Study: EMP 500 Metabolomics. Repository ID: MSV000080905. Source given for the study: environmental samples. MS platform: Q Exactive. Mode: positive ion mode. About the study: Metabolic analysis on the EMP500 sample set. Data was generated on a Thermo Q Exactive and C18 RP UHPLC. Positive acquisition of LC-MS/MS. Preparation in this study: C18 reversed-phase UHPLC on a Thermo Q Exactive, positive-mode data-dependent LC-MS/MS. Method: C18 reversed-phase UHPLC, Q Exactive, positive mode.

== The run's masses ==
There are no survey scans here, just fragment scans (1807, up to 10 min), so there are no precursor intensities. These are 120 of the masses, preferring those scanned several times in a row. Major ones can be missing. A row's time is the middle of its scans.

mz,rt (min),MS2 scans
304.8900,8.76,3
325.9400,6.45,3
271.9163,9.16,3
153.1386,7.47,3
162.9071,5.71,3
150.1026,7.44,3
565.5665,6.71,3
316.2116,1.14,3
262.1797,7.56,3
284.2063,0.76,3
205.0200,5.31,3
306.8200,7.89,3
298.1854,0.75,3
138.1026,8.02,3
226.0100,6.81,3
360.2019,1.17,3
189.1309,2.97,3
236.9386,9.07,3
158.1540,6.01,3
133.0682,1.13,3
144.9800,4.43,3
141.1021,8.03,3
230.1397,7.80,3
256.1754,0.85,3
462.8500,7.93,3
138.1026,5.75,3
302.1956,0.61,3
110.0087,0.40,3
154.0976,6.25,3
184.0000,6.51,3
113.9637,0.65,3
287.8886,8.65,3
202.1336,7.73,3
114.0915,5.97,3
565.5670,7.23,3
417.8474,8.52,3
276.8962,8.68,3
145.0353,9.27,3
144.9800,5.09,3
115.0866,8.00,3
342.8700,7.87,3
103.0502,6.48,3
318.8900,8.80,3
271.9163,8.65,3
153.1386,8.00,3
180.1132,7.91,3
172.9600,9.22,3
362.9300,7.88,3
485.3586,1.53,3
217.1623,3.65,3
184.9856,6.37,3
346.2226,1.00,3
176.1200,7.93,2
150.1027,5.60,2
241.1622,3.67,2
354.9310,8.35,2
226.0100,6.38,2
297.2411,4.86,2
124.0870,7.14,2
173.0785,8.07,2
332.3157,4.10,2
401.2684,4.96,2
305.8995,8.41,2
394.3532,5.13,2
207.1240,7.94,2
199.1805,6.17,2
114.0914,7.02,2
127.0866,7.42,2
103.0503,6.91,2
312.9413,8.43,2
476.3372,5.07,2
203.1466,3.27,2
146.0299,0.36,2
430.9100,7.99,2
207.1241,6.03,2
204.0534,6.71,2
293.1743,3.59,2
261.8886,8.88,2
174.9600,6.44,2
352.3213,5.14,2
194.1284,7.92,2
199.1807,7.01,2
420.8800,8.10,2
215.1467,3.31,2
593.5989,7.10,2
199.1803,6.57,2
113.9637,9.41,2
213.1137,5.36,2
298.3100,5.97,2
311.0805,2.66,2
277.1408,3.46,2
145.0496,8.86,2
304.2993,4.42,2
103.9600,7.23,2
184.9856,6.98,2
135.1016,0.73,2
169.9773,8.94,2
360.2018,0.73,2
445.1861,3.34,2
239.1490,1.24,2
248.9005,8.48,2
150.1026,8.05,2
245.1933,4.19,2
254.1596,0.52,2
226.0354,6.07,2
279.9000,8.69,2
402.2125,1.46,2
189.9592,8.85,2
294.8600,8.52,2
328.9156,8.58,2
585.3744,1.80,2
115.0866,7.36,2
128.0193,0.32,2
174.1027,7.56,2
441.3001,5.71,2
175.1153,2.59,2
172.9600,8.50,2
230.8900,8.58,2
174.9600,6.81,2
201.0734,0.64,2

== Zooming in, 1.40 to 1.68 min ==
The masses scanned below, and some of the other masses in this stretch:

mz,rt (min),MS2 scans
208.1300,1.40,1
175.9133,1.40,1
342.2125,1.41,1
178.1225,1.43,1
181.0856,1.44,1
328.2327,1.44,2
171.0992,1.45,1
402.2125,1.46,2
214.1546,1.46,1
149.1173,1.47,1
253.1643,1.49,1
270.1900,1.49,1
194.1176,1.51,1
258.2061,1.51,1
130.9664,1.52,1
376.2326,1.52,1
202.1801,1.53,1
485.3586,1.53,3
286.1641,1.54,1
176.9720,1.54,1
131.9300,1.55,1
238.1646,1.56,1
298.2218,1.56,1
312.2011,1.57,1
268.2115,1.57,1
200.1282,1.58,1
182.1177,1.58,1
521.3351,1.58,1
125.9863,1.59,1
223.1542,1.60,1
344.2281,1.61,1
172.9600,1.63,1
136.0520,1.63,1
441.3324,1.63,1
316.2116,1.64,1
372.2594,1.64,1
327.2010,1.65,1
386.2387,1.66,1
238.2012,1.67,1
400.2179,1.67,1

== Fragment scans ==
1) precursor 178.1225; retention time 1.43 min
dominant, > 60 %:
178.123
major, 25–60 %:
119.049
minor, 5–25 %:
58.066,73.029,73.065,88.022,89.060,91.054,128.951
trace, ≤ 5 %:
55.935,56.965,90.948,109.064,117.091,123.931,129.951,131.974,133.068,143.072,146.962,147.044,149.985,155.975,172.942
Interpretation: Composition C11H16NO+; not identified further.
Peaks: 58.066 = C3H8N+; 73.065 = C4H9O+; 91.054 = C7H7+; 119.049 = C8H7O+; 178.123 = C11H16NO+ precursor
Candidates for C11H16NO [M]+, with the chance of each: 0.40 trimethyl(phenacyl)azanium, C[N+](C)(C)CC(=O)c1ccccc1; 0.14 (2-formylphenyl)methyl-trimethylazanium, C[N+](C)(C)Cc1ccccc1C=O; 0.10 (3-formylphenyl)methyl-trimethylazanium, C[N+](C)(C)Cc1cccc(C=O)c1; 0.03 (4-formylphenyl)methyl-trimethylazanium, C[N+](C)(C)Cc1ccc(C=O)cc1; 0.33 other

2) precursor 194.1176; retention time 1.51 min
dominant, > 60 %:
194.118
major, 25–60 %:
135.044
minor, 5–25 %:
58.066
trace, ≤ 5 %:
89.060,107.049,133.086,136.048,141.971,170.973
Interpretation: Ion C11H16NO2+, likely [M]+ of C11H16NO2; structure open.
Peaks: 58.066 = C3H8N+; 107.049 = C7H7O+; 135.044 = C8H7O2+; 194.118 = C11H16NO2+ precursor
Candidates for C11H16NO2 [M]+, with the chance of each: 0.57 (4-carboxyphenyl)methyl-trimethylazanium, C[N+](C)(C)Cc1ccc(C(=O)O)cc1; 0.06 (3-carboxyphenyl)methyl-trimethylazanium, C[N+](C)(C)Cc1cccc(C(=O)O)c1; 0.37 other

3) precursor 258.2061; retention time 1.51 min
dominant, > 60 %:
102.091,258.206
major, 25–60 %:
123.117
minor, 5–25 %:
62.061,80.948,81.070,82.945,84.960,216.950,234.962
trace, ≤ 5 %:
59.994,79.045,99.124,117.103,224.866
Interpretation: Composition C14H28NO3+; not identified further. A better scan would help confirm this.
Peaks: 62.061 = C2H8NO+; 81.070 = C6H9+; 102.091 = C5H12NO+; 123.117 = C9H15+; 258.206 = C14H28NO3+ precursor

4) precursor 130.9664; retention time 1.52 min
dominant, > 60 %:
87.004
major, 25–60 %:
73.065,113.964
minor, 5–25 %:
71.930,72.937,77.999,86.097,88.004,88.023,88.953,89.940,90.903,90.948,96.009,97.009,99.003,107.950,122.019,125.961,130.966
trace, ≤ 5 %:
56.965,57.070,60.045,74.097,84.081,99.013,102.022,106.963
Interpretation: Likely iron adduct ion: FeC2H5NO2+.

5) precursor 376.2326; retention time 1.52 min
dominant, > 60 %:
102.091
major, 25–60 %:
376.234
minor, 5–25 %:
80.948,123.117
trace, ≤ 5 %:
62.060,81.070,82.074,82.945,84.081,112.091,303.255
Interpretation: A weak lead: LDGTS 8:1;O, C18H33NO7, [M+H]+. A better scan would help confirm this.
Peaks: 84.081 = C5H10N+; 102.091 = C5H12NO+; 123.117 = C9H15+; 376.234 = C18H34NO7+ precursor

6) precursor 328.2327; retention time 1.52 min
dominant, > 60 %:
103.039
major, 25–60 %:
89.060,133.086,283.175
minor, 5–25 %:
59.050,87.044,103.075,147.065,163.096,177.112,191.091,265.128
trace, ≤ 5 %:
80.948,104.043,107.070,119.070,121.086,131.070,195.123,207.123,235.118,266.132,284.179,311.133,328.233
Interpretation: Ion C14H34NO7+, likely [M+NH4]+ of C14H30O7; structure open.
Peaks: 59.050 = C3H7O+; 87.044 = C4H7O2+; 89.060 = C4H9O2+; 103.039 = C4H7O3+; 103.075 = C5H11O2+; 133.086 = C6H13O3+; 147.065 = C6H11O4+; 163.096 = C7H15O4+; 177.112 = C8H17O4+; 283.175 = C12H27O7+; 328.233 = C14H34NO7+ precursor

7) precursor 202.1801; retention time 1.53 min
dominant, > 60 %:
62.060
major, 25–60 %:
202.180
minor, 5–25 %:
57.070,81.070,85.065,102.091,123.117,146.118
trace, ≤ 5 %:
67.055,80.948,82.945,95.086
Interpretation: Tentative: 4-Hydroxy-1-(2-hydroxyethyl)-2,2,6,6-tetramethylpiperidine (C11H23NO2, [M+H]+), CC1(C)CC(O)CC(C)(C)N1CCO, or a close isomer.
Peaks: 57.070 = C4H9+; 62.060 = C2H8NO+; 67.055 = C5H7+; 81.070 = C6H9+; 85.065 = C5H9O+; 95.086 = C7H11+; 102.091 = C5H12NO+; 123.117 = C9H15+; 146.118 = C7H16NO2+; 202.180 = C11H24NO2+ precursor

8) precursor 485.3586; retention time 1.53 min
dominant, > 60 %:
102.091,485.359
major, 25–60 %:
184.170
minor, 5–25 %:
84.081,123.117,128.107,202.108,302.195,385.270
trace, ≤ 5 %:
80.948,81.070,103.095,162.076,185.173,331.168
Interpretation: Likely CC1(C)CC(OC(=O)CCC(=O)OC2CC(C)(C)N(CCO)C(C)(C)C2)CC(C)(C)N1CCO (C26H48N2O6, [M+H]+). Class: Piperidines.
Peaks: 84.081 = C5H10N+ tetrahydropyridinium (piperidine type); 102.091 = C5H12NO+; 123.117 = C9H15+; 128.107 = C7H14NO+; 184.170 = C11H22NO+ from *C1CC(C)(C)N(CCO)C(C)(C)C1; 202.108 = C9H16NO4+; 302.195 = C15H28NO5+ from *OC(=O)CCC(=O)OC1CC(C)(C)N(CCO)C(C)(C)C1; 385.270 = C20H37N2O5+; 485.359 = C26H49N2O6+ precursor
Candidates for C26H48N2O6 [M+H]+, with the chance of each: 0.71 CC1(C)CC(OC(=O)CCC(=O)OC2CC(C)(C)N(CCO)C(C)(C)C2)CC(C)(C)N1CCO; 0.04 CCON1C(C)(C)CC(OC(=O)CCC(=O)OC2CC(C)(C)N(OCC)C(C)(C)C2)CC1(C)C; 0.25 other

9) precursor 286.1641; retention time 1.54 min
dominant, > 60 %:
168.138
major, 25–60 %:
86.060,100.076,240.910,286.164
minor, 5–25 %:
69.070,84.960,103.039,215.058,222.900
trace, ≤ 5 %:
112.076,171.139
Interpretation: Best ion formula, uncertain: C14H24NO5+. A better scan would help confirm this.
Peaks: 69.070 = C5H9+; 86.060 = C4H8NO+; 100.076 = C5H10NO+; 103.039 = C4H7O3+; 112.076 = C6H10NO+; 168.138 = C10H18NO+; 171.139 = C10H19O2+; 286.164 = C14H24NO5+ precursor

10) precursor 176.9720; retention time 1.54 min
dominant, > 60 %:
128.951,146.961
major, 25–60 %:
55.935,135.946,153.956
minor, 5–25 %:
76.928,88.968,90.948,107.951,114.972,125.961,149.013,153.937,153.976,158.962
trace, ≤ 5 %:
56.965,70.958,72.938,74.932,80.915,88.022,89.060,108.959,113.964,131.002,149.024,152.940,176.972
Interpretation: Reads as inorganic or metal-containing ion.

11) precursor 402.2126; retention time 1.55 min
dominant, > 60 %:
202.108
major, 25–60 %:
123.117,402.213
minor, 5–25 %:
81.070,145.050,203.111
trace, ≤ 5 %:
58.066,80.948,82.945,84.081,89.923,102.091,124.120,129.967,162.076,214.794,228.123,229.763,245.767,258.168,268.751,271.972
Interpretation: Ion C19H32NO8+, likely [M+H]+ of C19H31NO8; structure open.
Peaks: 81.070 = C6H9+; 123.117 = C9H15+; 145.050 = C6H9O4+; 162.076 = C6H12NO4+; 202.108 = C9H16NO4+; 228.123 = C11H18NO4+; 402.213 = C19H32NO8+ precursor
Candidates for C19H31NO8 [M+H]+, with the chance of each: 0.22 CC1(C)CC(OC(=O)CCC(=O)O)CC(C)(C)N1CCOC(=O)CCC(=O)O (in silico); 0.78 other

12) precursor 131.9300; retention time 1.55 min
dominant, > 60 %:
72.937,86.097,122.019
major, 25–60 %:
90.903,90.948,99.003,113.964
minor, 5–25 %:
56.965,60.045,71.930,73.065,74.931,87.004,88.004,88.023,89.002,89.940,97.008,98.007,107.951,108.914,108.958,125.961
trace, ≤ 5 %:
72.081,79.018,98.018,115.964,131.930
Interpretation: Likely iron adduct ion: FeC2H3NCl+.

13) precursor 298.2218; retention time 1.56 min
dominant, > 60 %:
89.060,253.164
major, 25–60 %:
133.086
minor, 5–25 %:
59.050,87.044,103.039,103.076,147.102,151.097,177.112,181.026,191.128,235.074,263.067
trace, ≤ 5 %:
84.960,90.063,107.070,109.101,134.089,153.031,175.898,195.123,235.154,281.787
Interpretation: Best ion formula, uncertain: C13H32NO6+.
Peaks: 59.050 = C3H7O+; 87.044 = C4H7O2+; 89.060 = C4H9O2+; 103.039 = C4H7O3+; 103.076 = C5H11O2+; 133.086 = C6H13O3+; 147.102 = C7H15O3+; 151.097 = C6H15O4+; 253.164 = C11H25O6+

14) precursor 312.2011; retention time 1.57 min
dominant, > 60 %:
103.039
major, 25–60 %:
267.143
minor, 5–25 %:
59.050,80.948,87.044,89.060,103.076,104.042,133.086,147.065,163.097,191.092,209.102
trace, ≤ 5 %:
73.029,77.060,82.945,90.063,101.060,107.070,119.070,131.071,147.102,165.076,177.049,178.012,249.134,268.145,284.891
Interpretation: Ion C13H30NO7+, likely [M+NH4]+ of C13H26O7; structure open. A better scan would help confirm this.
Peaks: 59.050 = C3H7O+; 87.044 = C4H7O2+; 89.060 = C4H9O2+; 103.039 = C4H7O3+; 103.076 = C5H11O2+; 107.070 = C4H11O3+; 133.086 = C6H13O3+; 147.065 = C6H11O4+; 163.097 = C7H15O4+; 209.102 = C8H17O6+; 249.134 = C11H21O6+; 267.143 = C11H23O7+
Candidates for C13H26O7 [M+NH4]+, with the chance of each: 0.11 CCOC(=O)CCOCCOCCOCCOCCO; 0.10 CC(=O)COCCOCCOCCOCCOCCO; 0.07 CCC(=O)OCCOCCOCCOCCOCCO (in silico); 0.06 OCCOCCOCCOCCOCCOCC1CO1; 0.03 O=CCCOCCOCCOCCOCCOCCO (in silico); 0.63 other

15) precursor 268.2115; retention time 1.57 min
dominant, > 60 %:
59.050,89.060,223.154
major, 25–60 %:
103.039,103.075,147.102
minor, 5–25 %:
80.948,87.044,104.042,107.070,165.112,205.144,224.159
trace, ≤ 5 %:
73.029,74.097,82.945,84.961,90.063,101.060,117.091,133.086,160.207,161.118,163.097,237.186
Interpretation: Ion C12H30NO5+, likely [M+NH4]+ of C12H26O5; structure open. A better scan would help confirm this.
Peaks: 59.050 = C3H7O+; 87.044 = C4H7O2+; 89.060 = C4H9O2+; 103.039 = C4H7O3+; 103.075 = C5H11O2+; 107.070 = C4H11O3+; 147.102 = C7H15O3+; 165.112 = C7H17O4+; 205.144 = C10H21O4+; 223.154 = C10H23O5+
Candidates for C12H26O5 [M+NH4]+, with the chance of each: 0.28 3,6,9,12,15-Pentaoxaheptadecane, CCOCCOCCOCCOCCOCC; 0.72 other

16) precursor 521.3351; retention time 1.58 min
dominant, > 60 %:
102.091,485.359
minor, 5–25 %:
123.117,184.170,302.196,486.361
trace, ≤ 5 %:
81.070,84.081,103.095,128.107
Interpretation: Best ion formula, uncertain: C30H46N2NaO4+. This ion alone may not settle the call. Much of the strong signal is not assigned to this ion.

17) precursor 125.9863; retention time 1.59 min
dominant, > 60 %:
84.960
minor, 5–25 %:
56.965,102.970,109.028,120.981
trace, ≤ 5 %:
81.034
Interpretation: Likely calcium adduct ion: CaC3H4NO2+.

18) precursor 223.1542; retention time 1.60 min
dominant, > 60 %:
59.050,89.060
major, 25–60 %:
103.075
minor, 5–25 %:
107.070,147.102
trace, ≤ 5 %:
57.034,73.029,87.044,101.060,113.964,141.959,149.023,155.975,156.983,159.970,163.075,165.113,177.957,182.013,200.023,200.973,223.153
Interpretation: [M+H]+ of C10H22O5; probably Tetraglyme, COCCOCCOCCOCCOC or a near isomer. Class: Organooxygen compounds.
Peaks: 59.050 = C3H7O+; 89.060 = C4H9O2+; 103.075 = C5H11O2+; 107.070 = C4H11O3+; 147.102 = C7H15O3+; 223.153 = C10H23O5+ precursor
Candidates for C10H22O5 [M+H]+, with the chance of each: 0.39 Tetraglyme, COCCOCCOCCOCCOC; 0.04 CC(O)COC(C)COCCOCCO (in silico); 0.57 other

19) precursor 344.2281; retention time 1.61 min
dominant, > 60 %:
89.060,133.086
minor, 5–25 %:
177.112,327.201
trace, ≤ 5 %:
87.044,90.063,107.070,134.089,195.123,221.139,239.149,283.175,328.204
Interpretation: [M+NH4]+ of C14H30O8: heptaethylene glycol, OCCOCCOCCOCCOCCOCCOCCO. Class: Organooxygen compounds.
Peaks: 89.060 = C4H9O2+ from *CCOCCO; 133.086 = C6H13O3+ from *CCOCCOCCO; 177.112 = C8H17O4+ from *CCOCCOCCOCCO; 327.201 = C14H31O8+
Candidates for C14H30O8 [M+NH4]+, with the chance of each: 0.96 heptaethylene glycol, OCCOCCOCCOCCOCCOCCOCCO; 0.04 other

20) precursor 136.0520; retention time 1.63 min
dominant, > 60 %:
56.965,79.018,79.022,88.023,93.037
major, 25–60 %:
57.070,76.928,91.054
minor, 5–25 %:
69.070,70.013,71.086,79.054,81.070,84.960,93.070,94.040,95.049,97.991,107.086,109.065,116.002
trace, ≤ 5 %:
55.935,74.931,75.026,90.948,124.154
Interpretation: Low-mass fragments fit 91.054 C7H7+, 79.054 C6H7+, 79.018 C5H3O+, 71.086 C5H11+, 69.070 C5H9+, 57.070 C4H9+. Often a marker: 91.054 (benzyl or tropylium); isomers are possible.

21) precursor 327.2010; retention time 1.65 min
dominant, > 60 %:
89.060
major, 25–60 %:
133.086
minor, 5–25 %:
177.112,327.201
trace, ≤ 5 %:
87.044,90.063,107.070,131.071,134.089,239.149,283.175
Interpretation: Elutes with scan 19, and the two masses fit one molecule, C14H30O8, as [M+NH4]+ there and [M+H]+ here. That would make the ion C14H31O8+.
Peaks: 89.060 = C4H9O2+; 133.086 = C6H13O3+; 177.112 = C8H17O4+; 327.201 = C14H31O8+ precursor

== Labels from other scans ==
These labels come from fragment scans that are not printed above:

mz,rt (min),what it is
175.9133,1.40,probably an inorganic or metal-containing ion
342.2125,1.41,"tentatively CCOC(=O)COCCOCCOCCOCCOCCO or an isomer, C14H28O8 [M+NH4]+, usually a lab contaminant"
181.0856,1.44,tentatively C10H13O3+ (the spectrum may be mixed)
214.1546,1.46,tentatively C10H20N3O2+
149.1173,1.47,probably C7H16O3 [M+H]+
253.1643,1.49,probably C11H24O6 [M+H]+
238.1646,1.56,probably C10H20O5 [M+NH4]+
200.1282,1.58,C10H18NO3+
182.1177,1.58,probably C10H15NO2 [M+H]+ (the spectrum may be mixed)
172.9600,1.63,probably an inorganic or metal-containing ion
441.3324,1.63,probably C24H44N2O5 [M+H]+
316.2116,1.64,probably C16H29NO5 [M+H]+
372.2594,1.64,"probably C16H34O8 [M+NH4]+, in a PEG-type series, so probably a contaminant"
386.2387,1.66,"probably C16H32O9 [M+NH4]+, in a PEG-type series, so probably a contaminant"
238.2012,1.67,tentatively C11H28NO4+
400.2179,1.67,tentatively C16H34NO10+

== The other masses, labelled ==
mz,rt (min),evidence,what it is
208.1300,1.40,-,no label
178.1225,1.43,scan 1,C11H16NO+
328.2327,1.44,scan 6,"probably C14H30O7 [M+NH4]+, in a PEG-type series, so probably a contaminant"
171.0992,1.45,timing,probably [M+Na]+ of the molecule that gives 149.1173 (C7H16O3)
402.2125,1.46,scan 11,probably C19H31NO8 [M+H]+
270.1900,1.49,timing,probably [M+NH4]+ of the molecule that gives 253.1643 (C11H24O6)
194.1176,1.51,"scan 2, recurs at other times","probably C11H16NO2 [M]+ (perhaps background, or a peak's tail)"
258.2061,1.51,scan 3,probably C14H28NO3+
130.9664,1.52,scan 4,probably an iron adduct ion
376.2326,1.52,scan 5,"tentatively LDGTS 8:1;O, C18H33NO7 [M+H]+"
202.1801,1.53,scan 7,"tentatively 4-Hydroxy-1-(2-hydroxyethyl)-2,2,6,6-tetramethylpiperidine or an isomer, C11H23NO2 [M+H]+, usually a lab contaminant"
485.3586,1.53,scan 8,"likely CC1(C)CC(OC(=O)CCC(=O)OC2CC(C)(C)N(CCO)C(C)(C)C2)CC(C)(C)N1CCO, C26H48N2O6 [M+H]+, usually a lab contaminant"
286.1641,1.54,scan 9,tentatively C14H24NO5+
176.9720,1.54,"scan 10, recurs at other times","probably an inorganic or metal-containing ion (perhaps background, or a peak's tail)"
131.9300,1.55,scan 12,probably an iron adduct ion
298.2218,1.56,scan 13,tentatively C13H32NO6+
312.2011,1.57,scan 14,probably C13H26O7 [M+NH4]+
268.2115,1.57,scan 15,probably C12H26O5 [M+NH4]+
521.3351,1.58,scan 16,tentatively C30H46N2NaO4+ (the spectrum may be mixed)
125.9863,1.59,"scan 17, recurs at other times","probably a calcium adduct ion (perhaps background, or a peak's tail)"
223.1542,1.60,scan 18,"likely Tetraglyme or an isomer, C10H22O5 [M+H]+, usually a lab contaminant"
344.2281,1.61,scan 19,"heptaethylene glycol, C14H30O8 [M+NH4]+, usually a lab contaminant"
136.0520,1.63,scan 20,no label
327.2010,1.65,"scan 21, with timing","probably [M+H]+ of the molecule that gives 344.2281 (heptaethylene glycol), usually a lab contaminant"

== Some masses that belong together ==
- At 1.47 min, 2 masses probably come from one molecule, C7H16O3: 149.1173 [M+H]+ and 171.0992 [M+Na]+.
- At 1.49 min, 2 masses probably come from one molecule, C11H24O6: 253.1643 [M+H]+ and 270.1900 [M+NH4]+.
- At 1.61 min, 2 masses probably come from one molecule, heptaethylene glycol (C14H30O8), usually a lab contaminant: 344.2281 [M+NH4]+ and 327.2010 [M+H]+.